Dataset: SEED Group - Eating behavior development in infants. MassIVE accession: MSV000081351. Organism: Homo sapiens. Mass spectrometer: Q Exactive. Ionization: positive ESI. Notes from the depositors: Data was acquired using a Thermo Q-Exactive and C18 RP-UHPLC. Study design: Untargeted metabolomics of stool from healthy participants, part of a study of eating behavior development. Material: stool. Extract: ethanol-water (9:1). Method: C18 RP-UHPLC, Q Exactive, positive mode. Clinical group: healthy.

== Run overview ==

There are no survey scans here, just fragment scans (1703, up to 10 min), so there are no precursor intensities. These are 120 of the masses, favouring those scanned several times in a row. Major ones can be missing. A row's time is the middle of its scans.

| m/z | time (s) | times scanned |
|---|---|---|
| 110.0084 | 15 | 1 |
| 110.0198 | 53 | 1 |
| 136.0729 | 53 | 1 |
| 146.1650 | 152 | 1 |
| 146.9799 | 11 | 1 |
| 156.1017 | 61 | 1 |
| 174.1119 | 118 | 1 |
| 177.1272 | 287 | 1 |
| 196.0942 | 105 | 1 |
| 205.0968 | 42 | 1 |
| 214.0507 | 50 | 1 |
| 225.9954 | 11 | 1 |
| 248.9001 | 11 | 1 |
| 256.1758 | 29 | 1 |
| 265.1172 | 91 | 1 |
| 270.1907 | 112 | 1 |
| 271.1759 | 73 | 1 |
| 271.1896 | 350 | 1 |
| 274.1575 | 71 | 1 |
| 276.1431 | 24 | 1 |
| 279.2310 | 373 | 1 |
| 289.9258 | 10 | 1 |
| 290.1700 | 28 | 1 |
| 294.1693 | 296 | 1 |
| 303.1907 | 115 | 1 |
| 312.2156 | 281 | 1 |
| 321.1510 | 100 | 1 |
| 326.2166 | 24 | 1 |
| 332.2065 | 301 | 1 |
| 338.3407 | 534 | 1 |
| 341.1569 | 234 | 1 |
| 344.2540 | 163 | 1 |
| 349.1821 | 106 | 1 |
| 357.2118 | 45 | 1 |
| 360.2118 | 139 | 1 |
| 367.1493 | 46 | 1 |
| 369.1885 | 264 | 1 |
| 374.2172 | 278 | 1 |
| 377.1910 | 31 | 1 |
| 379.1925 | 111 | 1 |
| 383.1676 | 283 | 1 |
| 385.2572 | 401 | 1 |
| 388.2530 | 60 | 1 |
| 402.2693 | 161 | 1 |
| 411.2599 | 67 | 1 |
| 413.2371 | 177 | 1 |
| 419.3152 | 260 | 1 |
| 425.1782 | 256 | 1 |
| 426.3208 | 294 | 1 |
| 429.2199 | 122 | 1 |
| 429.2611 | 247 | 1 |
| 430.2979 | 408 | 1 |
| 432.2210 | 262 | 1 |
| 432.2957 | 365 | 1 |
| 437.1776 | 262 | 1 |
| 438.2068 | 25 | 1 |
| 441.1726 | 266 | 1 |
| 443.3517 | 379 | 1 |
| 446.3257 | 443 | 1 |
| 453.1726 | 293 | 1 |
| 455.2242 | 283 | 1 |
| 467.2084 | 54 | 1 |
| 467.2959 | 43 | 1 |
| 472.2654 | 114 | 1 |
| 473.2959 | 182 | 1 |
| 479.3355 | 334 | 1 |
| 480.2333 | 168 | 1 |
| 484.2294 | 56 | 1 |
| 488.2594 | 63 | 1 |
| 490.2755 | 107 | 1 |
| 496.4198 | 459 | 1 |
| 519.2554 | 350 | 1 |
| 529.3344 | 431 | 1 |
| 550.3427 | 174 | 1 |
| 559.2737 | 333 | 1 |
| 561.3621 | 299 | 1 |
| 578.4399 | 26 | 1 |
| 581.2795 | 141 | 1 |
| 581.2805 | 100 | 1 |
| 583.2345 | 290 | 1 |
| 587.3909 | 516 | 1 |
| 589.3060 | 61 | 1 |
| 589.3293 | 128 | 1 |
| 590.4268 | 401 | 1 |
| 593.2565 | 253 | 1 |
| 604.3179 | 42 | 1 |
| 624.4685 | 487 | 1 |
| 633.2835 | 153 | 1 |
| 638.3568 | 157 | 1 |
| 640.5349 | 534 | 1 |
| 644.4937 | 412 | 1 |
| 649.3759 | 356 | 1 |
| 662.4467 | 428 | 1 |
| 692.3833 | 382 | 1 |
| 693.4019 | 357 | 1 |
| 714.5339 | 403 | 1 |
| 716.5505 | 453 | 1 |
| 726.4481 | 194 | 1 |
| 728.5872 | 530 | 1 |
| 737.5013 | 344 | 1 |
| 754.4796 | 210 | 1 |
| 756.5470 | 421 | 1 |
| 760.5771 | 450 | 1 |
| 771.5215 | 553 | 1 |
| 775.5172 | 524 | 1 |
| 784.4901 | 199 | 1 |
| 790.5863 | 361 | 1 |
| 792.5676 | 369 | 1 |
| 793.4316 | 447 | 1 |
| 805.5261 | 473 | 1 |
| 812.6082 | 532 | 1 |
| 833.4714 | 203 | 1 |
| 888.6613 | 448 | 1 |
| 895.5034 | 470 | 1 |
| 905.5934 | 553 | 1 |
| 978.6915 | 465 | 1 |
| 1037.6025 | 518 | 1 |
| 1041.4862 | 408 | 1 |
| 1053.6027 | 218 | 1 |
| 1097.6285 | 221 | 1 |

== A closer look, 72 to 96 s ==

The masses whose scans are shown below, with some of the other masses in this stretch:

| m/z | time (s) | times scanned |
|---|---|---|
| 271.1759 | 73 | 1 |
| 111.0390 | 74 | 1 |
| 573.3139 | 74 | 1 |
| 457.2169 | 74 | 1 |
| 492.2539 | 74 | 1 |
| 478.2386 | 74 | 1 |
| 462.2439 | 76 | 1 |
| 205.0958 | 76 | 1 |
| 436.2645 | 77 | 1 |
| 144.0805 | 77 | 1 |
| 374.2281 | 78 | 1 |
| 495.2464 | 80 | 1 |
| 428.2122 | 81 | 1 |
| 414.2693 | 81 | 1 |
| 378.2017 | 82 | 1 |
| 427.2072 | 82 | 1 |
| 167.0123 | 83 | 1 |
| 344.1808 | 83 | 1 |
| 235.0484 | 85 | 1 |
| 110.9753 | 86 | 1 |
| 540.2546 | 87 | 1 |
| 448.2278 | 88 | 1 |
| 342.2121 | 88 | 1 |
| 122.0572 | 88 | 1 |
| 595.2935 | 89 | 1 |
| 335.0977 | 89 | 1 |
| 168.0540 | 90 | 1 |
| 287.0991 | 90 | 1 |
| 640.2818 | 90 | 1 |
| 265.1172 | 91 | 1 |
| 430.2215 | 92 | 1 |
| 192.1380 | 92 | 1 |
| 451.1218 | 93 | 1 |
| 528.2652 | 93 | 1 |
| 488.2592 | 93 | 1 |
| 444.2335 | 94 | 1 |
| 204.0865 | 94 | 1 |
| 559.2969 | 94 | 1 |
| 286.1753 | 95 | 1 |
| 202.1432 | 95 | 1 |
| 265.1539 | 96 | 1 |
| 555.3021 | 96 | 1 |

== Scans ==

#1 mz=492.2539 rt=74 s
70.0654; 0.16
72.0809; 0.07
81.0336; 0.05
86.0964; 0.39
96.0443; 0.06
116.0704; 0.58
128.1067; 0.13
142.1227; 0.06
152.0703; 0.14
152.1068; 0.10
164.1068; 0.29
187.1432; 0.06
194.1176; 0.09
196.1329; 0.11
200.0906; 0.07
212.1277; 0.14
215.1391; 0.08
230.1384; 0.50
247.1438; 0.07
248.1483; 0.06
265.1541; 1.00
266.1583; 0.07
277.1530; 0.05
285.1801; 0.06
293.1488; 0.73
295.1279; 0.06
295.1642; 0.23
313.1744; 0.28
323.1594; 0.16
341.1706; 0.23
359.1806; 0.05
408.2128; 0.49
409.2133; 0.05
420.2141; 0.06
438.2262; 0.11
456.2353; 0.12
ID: C21H38N3O10+; most likely C21H37N3O10 as [M+H]+. No structure assigned. Likely class: Carboxylic acids and derivatives.
Assigned peaks:
- 456.2353 C21H34N3O8+ (loss of 2 H2O)
- 420.2141 C21H30N3O6+
- 408.2128 C20H30N3O6+
- 359.1806 C16H27N2O7+ (loss of C5H11NO3)
- 341.1706 C16H25N2O6+ (loss of C5H13NO4)
- 313.1744 C15H25N2O5+ (loss of C6H13NO5)
- 295.1642 C15H23N2O4+ (loss of C6H15NO6)
- 285.1801 C14H25N2O4+
- 265.1541 C14H21N2O3+
- 248.1483 C11H22NO5+
- 247.1438 C14H19N2O2+
- 230.1384 C11H20NO4+
- 215.1391 C10H19N2O3+
- 212.1277 C11H18NO3+
- 200.0906 C9H14NO4+
- 196.1329 C11H18NO2+
- 194.1176 C11H16NO2+
- 187.1432 C9H19N2O2+
- 164.1068 C10H14NO+
- 152.1068 C9H14NO+
- 152.0703 C8H10NO2+
- 142.1227 C8H16NO+
- 128.1067 C7H14NO+
- 116.0704 C5H10NO2+
- 96.0443 C5H6NO+
- 86.0964 C5H12N+
- 81.0336 C5H5O+
- 72.0809 C4H10N+
- 70.0654 C4H8N+
Chance of each structure for C21H37N3O10 [M+H]+:
- 9% CC(C)CC(NCC(=O)C(O)C(O)C(O)CO)C(=O)NC(C(=O)N1CCCC1C(=O)O)C(C)O (in silico)
- 5% CCC(C)C(NCC(=O)C(O)C(O)C(O)CO)C(=O)NC(C(=O)N1CCCC1C(=O)O)C(C)O (in silico)
- 86% other

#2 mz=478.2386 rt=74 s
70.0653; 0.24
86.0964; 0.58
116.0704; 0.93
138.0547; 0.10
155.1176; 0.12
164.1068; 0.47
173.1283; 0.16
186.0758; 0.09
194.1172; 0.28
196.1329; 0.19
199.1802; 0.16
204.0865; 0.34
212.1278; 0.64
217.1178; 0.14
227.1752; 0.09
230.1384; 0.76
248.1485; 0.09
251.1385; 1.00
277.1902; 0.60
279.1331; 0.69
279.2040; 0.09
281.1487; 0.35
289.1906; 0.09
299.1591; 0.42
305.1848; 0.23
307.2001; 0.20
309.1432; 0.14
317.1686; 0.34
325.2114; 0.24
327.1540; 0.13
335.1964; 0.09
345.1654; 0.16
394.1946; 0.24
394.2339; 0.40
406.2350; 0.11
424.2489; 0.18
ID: C20H36N3O10+; most likely C20H35N3O10 as [M+H]+. No structure assigned.
Assigned peaks:
- 345.1654 C15H25N2O7+ (loss of C5H11NO3)
- 335.1964 C18H27N2O4+
- 327.1540 C15H23N2O6+ (loss of C5H13NO4)
- 325.2114 C17H29N2O4+ (loss of C3H7NO6)
- 317.1686 C14H25N2O6+ (loss of C6H11NO4)
- 307.2001 C17H27N2O3+ (loss of C3H9NO7)
- 305.1848 C17H25N2O3+
- 299.1591 C14H23N2O5+ (loss of C6H13NO5)
- 289.1906 C17H25N2O2+
- 281.1487 C14H21N2O4+ (loss of C6H15NO6)
- 277.1902 C16H25N2O2+
- 251.1385 C13H19N2O3+
- 248.1485 C11H22NO5+
- 230.1384 C11H20NO4+
- 227.1752 C12H23N2O2+
- 217.1178 C9H17N2O4+
- 212.1278 C11H18NO3+
- 204.0865 C8H14NO5+
- 199.1802 C11H23N2O+
- 196.1329 C11H18NO2+
- 194.1172 C11H16NO2+
- 186.0758 C8H12NO4+
- 173.1283 C8H17N2O2+
- 164.1068 C10H14NO+
- 155.1176 C8H15N2O+
- 138.0547 C7H8NO2+
- 116.0704 C5H10NO2+
- 86.0964 C5H12N+
- 70.0653 C4H8N+
Chance of each structure for C20H35N3O10 [M+H]+:
- 7% CC(C)CC(NC(=O)C(CO)NCC(=O)C(O)C(O)C(O)CO)C(=O)N1CCCC1C(=O)O (in silico)
- 3% CCC(C)C(NC(=O)C(CO)NCC(=O)C(O)C(O)C(O)CO)C(=O)N1CCCC1C(=O)O (in silico)
- 90% other

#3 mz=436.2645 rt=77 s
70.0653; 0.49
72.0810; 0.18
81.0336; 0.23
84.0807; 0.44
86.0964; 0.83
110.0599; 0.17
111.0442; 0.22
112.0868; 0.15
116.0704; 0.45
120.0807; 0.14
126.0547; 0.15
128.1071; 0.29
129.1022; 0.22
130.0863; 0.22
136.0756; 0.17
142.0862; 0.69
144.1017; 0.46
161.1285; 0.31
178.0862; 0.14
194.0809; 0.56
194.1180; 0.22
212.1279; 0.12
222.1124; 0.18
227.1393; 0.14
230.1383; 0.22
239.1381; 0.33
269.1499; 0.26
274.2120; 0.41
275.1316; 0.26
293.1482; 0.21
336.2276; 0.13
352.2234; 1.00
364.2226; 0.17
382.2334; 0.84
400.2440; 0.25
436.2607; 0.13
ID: Mass differences fit 2 H2O to 400.2440, 3 H2O to 382.2334, C6H10O5 to 274.2120. Low-mass fragments fit 128.1071 C7H14NO+, 120.0807 C8H10N+, 116.0704 C5H10NO2+, 111.0442 C6H7O2+, 86.0964 C5H12N+, 84.0807 C5H10N+, 81.0336 C5H5O+, 72.0810 C4H10N+, 70.0653 C4H8N+. Often a marker: 86.0964 (leucine or isoleucine immonium), 84.0807 (lysine or pipecolate immonium), 70.0653 (proline immonium); isomers are possible. Tentative formulas, best first: C19H38N3O8+ 0.30. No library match.

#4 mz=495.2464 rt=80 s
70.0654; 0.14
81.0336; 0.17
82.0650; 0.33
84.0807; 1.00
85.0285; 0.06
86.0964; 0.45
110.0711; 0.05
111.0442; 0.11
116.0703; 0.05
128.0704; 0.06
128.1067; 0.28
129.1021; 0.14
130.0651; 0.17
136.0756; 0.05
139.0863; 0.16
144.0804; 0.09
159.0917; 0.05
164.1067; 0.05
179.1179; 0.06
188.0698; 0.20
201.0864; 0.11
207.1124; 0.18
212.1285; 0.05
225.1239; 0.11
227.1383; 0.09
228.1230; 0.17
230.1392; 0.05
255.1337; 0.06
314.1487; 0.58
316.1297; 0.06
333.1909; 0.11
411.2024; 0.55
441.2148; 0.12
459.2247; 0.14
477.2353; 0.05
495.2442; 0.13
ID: C23H35N4O8+; most likely C23H34N4O8 as [M+H]+. No structure assigned.
Assigned peaks:
- 495.2442 C23H35N4O8+ (precursor)
- 477.2353 C23H33N4O7+ (loss of H2O)
- 459.2247 C23H31N4O6+ (loss of 2 H2O)
- 441.2148 C23H29N4O5+ (loss of 3 H2O)
- 316.1297 C16H18N3O4+ (loss of C7H17NO4)
- 314.1487 C17H20N3O3+ (loss of C6H15NO5)
- 255.1337 C12H19N2O4+
- 230.1392 C11H20NO4+
- 228.1230 C11H18NO4+
- 227.1383 C11H19N2O3+
- 225.1239 C11H17N2O3+
- 212.1285 C11H18NO3+
- 207.1124 C11H15N2O2+
- 201.0864 C8H13N2O4+
- 188.0698 C11H10NO2+
- 179.1179 C10H15N2O+
- 164.1067 C10H14NO+
- 159.0917 C10H11N2+
- 144.0804 C10H10N+
- 139.0863 C7H11N2O+
- 136.0756 C8H10NO+
- 130.0651 C9H8N+
- 129.1021 C6H13N2O+
- 128.1067 C7H14NO+
- 128.0704 C6H10NO2+
- 116.0703 C5H10NO2+
- 111.0442 C6H7O2+
- 110.0711 C5H8N3+
- 86.0964 C5H12N+
- 85.0285 C4H5O2+
- 84.0807 C5H10N+
- 82.0650 C5H8N+
- 81.0336 C5H5O+
- 70.0654 C4H8N+

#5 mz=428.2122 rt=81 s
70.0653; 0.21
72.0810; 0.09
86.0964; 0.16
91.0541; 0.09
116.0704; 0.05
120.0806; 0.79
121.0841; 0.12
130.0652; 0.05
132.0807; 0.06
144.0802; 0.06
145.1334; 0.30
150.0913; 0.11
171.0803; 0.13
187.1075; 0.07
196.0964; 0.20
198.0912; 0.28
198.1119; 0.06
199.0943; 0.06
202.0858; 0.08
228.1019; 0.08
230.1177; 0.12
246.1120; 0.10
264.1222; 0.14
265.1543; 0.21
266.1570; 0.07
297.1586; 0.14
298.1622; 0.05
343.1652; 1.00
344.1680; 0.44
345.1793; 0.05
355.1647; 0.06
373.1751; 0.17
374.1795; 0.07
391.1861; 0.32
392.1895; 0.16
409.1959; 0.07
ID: Low-mass fragments fit 144.0802 C10H10N+, 132.0807 C9H10N+, 130.0652 C9H8N+, 120.0806 C8H10N+, 116.0704 C5H10NO2+, 91.0541 C7H7+, 86.0964 C5H12N+, 72.0810 C4H10N+, 70.0653 C4H8N+. Often a marker: 120.0806 (phenylalanine immonium), 86.0964 (leucine or isoleucine immonium), 70.0653 (proline immonium); isomers are possible. No confident formula. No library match.

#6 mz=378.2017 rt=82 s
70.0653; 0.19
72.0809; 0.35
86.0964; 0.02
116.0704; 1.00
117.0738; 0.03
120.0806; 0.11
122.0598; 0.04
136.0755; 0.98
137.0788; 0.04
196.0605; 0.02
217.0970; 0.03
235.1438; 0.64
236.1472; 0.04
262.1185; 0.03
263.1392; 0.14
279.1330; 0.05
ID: C19H28N3O5+; most likely C19H27N3O5 as [M+H]+. No structure assigned.
Assigned peaks:
- 279.1330 C14H19N2O4+ (loss of C5H9NO)
- 263.1392 C14H19N2O3+ (loss of C5H9NO2)
- 235.1438 C13H19N2O2+ (loss of C6H9NO3)
- 136.0755 C8H10NO+
- 120.0806 C8H10N+
- 116.0704 C5H10NO2+
- 72.0809 C4H10N+
- 70.0653 C4H8N+
Chance of each structure for C19H27N3O5 [M+H]+:
- 27% Val-Tyr-Pro, CC(C)C(N)C(=O)NC(Cc1ccc(O)cc1)C(=O)N1CCCC1C(=O)O
- 20% Tyr-Val-Pro, CC(C)C(NC(=O)C(N)Cc1ccc(O)cc1)C(=O)N1CCCC1C(=O)O
- 53% other

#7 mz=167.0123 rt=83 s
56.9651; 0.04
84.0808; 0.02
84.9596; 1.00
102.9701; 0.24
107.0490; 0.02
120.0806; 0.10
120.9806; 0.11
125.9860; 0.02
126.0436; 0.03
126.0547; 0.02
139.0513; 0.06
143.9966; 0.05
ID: Likely calcium adduct ion: CaC5H7N2O2+.

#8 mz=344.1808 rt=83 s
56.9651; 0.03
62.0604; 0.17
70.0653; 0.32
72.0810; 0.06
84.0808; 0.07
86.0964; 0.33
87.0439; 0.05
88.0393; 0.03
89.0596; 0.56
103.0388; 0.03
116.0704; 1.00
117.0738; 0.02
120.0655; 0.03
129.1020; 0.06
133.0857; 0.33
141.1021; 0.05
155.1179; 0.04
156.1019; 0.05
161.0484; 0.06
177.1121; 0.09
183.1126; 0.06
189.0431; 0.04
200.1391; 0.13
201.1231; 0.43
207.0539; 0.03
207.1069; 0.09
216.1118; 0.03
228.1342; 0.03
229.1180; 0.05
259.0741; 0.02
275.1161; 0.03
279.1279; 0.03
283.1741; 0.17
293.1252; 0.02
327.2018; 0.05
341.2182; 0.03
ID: C15H26N3O6+; most likely C15H25N3O6 as [M+H]+. No structure assigned.
Assigned peaks:
- 229.1180 C10H17N2O4+ (loss of C5H9NO2)
- 201.1231 C9H17N2O3+ (loss of C6H9NO3)
- 200.1391 C9H18N3O2+ (loss of C6H8O4)
- 183.1126 C9H15N2O2+ (loss of C6H11NO4)
- 177.1121 C8H17O4+ (loss of C7H9N3O2)
- 156.1019 C8H14NO2+ (loss of C7H12N2O4)
- 141.1021 C7H13N2O+
- 129.1020 C6H13N2O+
- 116.0704 C5H10NO2+
- 89.0596 C4H9O2+
- 87.0439 C4H7O2+
- 86.0964 C5H12N+
- 84.0808 C5H10N+
- 72.0810 C4H10N+
- 70.0653 C4H8N+
- 62.0604 C2H8NO+
Chance of each structure for C15H25N3O6 [M+H]+:
- 6% Asp-Leu-Pro, CC(C)CC(NC(=O)C(N)CC(=O)O)C(=O)N1CCCC1C(=O)O
- 5% Asp-Ile-Pro, CCC(C)C(NC(=O)C(N)CC(=O)O)C(=O)N1CCCC1C(=O)O
- 89% other

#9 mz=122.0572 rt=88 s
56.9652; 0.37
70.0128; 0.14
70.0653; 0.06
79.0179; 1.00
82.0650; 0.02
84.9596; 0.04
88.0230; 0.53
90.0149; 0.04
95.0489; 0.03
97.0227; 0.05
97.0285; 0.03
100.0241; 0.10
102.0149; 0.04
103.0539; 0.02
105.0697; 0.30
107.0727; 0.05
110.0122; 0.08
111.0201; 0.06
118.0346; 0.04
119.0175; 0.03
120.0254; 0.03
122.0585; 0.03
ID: Low-mass fragments fit 70.0653 C4H8N+. No confident formula. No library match.

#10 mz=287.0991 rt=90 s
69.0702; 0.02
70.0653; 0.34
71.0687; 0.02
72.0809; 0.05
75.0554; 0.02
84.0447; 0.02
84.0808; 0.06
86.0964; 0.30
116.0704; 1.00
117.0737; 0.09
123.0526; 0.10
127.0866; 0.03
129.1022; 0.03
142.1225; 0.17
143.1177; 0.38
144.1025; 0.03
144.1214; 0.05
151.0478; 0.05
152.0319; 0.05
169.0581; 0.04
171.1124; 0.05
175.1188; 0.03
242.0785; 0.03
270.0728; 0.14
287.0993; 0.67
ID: [M+Na]+ of C13H16N2O4; best candidate, uncertain: Phenylacetylglutamine, NC(=O)CCC(NC(=O)Cc1ccccc1)C(=O)O. Likely class: Carboxylic acids and derivatives.
Assigned peaks:
- 287.0993 C13H16N2NaO4+ (precursor)
- 270.0728 C13H13NNaO4+ (loss of NH3)
- 152.0319 C5H7NNaO3+ (loss of C8H9NO)
- 151.0478 C5H8N2NaO2+ (loss of C8H8O2)
- 123.0526 C4H8N2NaO+ (loss of C9H8O3)
- 116.0704 C5H10NO2+ (loss of C8H6NNaO2)
- 86.0964 C5H12N+
- 84.0808 C5H10N+
- 72.0809 C4H10N+
- 70.0653 C4H8N+
Chance of each structure for C13H16N2O4 [M+Na]+:
- 62% Phenylacetylglutamine, NC(=O)CCC(NC(=O)Cc1ccccc1)C(=O)O
- 38% other

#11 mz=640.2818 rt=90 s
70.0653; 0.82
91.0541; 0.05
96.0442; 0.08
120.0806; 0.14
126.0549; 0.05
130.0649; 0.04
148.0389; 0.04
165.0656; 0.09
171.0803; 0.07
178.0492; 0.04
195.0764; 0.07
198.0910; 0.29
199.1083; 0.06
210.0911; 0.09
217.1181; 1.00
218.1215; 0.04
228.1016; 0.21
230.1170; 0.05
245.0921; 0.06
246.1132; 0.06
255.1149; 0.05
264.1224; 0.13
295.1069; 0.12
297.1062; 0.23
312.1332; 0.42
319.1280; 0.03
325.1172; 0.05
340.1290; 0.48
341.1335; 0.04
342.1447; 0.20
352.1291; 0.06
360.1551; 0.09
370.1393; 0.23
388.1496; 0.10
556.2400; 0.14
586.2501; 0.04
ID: Low-mass fragments fit 120.0806 C8H10N+, 70.0653 C4H8N+. Often a marker: 70.0653 (proline immonium); isomers are possible. No confident formula. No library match.

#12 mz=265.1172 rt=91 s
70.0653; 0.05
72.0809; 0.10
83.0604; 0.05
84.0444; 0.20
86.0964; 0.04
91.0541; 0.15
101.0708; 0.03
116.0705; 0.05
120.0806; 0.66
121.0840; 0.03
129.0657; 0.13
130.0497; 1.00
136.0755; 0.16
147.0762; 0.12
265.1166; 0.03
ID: Appears at about the same time as scan 10, and together they fit one molecule, C13H16N2O4, as [M+Na]+ there and [M+H]+ here. [M+H]+ of C13H16N2O4. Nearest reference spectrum Phenylacetylglutamine, NC(=O)CCC(NC(=O)Cc1ccccc1)C(=O)O; the fit is partial, so an isomer is as likely. Belongs to Organic acids and derivatives > Carboxylic acids and derivatives.
Assigned peaks:
- 265.1166 C13H17N2O4+ (precursor)
- 147.0762 C5H11N2O3+ (loss of C8H6O)
- 136.0755 C8H10NO+ (loss of C5H7NO3)
- 130.0497 C5H8NO3+ (loss of C8H9NO)
- 129.0657 C5H9N2O2+ (loss of C8H8O2)
- 101.0708 C4H9N2O+ (loss of C9H8O3)
- 91.0541 C7H7+ (loss of C6H10N2O4)
- 84.0444 C4H6NO+ (loss of C9H11NO3)
- 83.0604 C4H7N2+ (loss of C9H10O4)

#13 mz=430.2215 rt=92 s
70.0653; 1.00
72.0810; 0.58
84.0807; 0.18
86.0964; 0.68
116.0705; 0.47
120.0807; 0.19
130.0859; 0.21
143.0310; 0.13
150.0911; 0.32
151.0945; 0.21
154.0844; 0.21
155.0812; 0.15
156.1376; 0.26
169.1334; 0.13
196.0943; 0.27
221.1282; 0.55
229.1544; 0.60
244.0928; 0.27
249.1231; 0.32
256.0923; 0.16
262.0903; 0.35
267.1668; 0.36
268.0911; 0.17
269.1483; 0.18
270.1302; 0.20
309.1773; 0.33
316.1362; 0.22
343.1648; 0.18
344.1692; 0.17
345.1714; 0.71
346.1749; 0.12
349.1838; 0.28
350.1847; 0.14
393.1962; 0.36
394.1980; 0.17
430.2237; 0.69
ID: Low-mass fragments fit 120.0807 C8H10N+, 116.0705 C5H10NO2+, 86.0964 C5H12N+, 84.0807 C5H10N+, 72.0810 C4H10N+, 70.0653 C4H8N+. Often a marker: 120.0807 (phenylalanine immonium), 86.0964 (leucine or isoleucine immonium), 84.0807 (lysine or pipecolate immonium); isomers are possible. No confident formula. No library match.

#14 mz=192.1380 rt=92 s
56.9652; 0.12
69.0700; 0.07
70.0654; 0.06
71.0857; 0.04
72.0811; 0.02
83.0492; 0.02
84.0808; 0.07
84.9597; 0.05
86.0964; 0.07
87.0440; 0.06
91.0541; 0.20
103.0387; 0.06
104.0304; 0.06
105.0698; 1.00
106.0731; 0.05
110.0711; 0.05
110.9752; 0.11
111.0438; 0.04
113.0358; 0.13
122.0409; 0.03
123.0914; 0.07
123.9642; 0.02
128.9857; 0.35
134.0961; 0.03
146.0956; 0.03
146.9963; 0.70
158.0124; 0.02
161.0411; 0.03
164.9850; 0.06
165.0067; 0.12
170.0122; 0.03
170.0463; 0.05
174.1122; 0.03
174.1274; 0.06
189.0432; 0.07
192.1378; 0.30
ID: Ion formula C12H18NO+; adduct and structure open.

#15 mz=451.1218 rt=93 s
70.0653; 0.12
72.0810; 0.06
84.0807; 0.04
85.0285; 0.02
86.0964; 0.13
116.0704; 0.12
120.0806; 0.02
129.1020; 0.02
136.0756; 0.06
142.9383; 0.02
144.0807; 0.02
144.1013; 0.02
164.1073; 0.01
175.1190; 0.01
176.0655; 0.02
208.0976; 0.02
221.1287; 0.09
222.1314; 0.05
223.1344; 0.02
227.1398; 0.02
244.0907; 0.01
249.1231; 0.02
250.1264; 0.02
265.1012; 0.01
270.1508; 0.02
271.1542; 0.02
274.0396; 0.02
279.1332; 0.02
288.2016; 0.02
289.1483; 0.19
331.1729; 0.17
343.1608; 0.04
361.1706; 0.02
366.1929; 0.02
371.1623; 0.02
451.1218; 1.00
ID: Low-mass fragments fit 164.1073 C10H14NO+, 144.0807 C10H10N+, 120.0806 C8H10N+, 116.0704 C5H10NO2+, 86.0964 C5H12N+, 85.0285 C4H5O2+, 84.0807 C5H10N+, 72.0810 C4H10N+, 70.0653 C4H8N+. Often a marker: 86.0964 (leucine or isoleucine immonium), 84.0807 (lysine or pipecolate immonium), 70.0653 (proline immonium); isomers are possible. No confident formula. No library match.

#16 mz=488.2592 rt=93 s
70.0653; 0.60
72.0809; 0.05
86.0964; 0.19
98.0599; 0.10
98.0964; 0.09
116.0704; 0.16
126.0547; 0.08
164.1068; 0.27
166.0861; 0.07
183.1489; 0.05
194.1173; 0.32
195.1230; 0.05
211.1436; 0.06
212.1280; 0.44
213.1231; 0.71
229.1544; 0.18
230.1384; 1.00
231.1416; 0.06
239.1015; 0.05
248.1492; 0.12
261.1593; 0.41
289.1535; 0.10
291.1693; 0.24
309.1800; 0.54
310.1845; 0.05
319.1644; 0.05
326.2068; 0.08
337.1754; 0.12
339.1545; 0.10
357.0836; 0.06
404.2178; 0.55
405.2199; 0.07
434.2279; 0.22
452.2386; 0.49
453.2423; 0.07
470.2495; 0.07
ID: C22H38N3O9+; most likely C22H37N3O9 as [M+H]+. No structure assigned.
Assigned peaks:
- 470.2495 C22H36N3O8+ (loss of H2O)
- 452.2386 C22H34N3O7+ (loss of 2 H2O)
- 434.2279 C22H32N3O6+ (loss of 3 H2O)
- 404.2178 C21H30N3O5+
- 339.1545 C16H23N2O6+ (loss of C6H15NO3)
- 337.1754 C17H25N2O5+ (loss of C5H13NO4)
- 326.2068 C16H28N3O4+ (loss of C6H10O5)
- 309.1800 C16H25N2O4+ (loss of C6H13NO5)
- 291.1693 C16H23N2O3+ (loss of C6H15NO6)
- 261.1593 C15H21N2O2+
- 248.1492 C11H22NO5+
- 239.1015 C11H15N2O4+
- 230.1384 C11H20NO4+
- 229.1544 C11H21N2O3+
- 213.1231 C10H17N2O3+
- 212.1280 C11H18NO3+
- 211.1436 C11H19N2O2+
- 194.1173 C11H16NO2+
- 183.1489 C10H19N2O+
- 166.0861 C9H12NO2+
- 164.1068 C10H14NO+
- 126.0547 C6H8NO2+
- 116.0704 C5H10NO2+
- 98.0964 C6H12N+
- 98.0599 C5H8NO+
- 86.0964 C5H12N+
- 72.0809 C4H10N+
- 70.0653 C4H8N+
Chance of each structure for C22H37N3O9 [M+H]+:
- 9% CC(C)CC(NCC(=O)C(O)C(O)C(O)CO)C(=O)N1CCCC1C(=O)N1CCCC1C(=O)O (in silico)
- 5% CCC(C)C(NCC(=O)C(O)C(O)C(O)CO)C(=O)N1CCCC1C(=O)N1CCCC1C(=O)O (in silico)
- 86% other

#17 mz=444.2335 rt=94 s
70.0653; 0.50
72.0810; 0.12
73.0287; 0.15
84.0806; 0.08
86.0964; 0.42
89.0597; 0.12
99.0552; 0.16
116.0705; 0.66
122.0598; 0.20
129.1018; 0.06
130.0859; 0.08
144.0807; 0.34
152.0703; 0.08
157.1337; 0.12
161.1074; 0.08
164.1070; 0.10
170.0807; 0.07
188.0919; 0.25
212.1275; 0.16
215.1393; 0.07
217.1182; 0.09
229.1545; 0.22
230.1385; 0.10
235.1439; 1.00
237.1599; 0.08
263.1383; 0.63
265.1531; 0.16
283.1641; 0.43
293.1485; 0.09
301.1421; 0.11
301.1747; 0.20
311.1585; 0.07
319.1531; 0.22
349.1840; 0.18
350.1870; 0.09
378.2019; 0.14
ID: Low-mass fragments fit 161.1074 C10H13N2+, 157.1337 C8H17N2O+, 144.0807 C10H10N+, 116.0705 C5H10NO2+, 99.0552 C4H7N2O+, 89.0597 C4H9O2+, 86.0964 C5H12N+, 84.0806 C5H10N+, 73.0287 C3H5O2+, 72.0810 C4H10N+, 70.0653 C4H8N+. Often a marker: 86.0964 (leucine or isoleucine immonium), 70.0653 (proline immonium); isomers are possible. Tentative formulas, best first: C20H34N3O8+ 0.19. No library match.

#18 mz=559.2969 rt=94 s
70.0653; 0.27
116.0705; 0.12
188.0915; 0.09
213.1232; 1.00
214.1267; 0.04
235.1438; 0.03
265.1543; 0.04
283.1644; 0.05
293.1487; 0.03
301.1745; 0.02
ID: Low-mass fragments fit 116.0705 C5H10NO2+, 70.0653 C4H8N+. Often a marker: 70.0653 (proline immonium); isomers are possible. Tentative formulas, best first: C25H43N4O10+ 0.14. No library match.

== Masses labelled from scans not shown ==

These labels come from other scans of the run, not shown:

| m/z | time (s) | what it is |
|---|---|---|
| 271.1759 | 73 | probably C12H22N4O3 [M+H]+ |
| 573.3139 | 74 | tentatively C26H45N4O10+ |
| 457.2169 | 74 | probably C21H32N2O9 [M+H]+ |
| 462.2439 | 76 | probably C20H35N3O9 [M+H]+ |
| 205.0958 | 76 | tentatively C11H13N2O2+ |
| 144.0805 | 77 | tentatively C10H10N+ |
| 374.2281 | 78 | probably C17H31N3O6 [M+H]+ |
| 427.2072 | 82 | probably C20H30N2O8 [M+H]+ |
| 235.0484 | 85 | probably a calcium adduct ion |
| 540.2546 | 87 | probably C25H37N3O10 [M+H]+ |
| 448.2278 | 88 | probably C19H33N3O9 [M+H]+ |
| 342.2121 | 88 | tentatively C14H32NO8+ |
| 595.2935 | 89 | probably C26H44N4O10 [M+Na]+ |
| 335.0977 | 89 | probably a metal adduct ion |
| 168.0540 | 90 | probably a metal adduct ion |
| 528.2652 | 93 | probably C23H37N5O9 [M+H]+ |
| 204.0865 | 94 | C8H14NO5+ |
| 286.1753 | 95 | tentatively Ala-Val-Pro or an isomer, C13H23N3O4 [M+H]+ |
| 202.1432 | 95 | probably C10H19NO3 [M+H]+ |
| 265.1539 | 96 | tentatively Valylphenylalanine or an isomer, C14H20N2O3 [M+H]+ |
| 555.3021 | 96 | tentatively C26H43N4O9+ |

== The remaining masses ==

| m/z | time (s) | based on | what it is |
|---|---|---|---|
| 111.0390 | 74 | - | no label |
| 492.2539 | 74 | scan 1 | probably C21H37N3O10 [M+H]+ |
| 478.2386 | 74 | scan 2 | probably C20H35N3O10 [M+H]+ |
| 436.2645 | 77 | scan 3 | no label |
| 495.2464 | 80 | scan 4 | probably C23H34N4O8 [M+H]+ |
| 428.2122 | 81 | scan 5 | no label |
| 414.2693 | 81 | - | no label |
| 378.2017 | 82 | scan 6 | probably C19H27N3O5 [M+H]+ |
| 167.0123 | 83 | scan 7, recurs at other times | probably a calcium adduct ion (perhaps background, or a peak's tail) |
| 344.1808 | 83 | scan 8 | probably C15H25N3O6 [M+H]+ |
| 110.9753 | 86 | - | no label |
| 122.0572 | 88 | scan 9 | no label |
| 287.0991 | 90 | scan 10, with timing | probably [M+Na]+ of the molecule that gives 265.1172 (tentatively Phenylacetylglutamine or an isomer) |
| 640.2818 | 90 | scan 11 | no label |
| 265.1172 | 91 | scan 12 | tentatively Phenylacetylglutamine or an isomer, C13H16N2O4 [M+H]+ |
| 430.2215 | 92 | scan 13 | no label |
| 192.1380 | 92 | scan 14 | probably C12H18NO+ |
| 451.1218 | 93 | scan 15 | no label |
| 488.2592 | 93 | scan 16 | probably C22H37N3O9 [M+H]+ |
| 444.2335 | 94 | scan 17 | no label |
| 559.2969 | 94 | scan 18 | no label |

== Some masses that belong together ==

- At 91 s, 2 masses probably come from one molecule, tentatively Phenylacetylglutamine or an isomer (C13H16N2O4): 265.1172 [M+H]+ and 287.0991 [M+Na]+.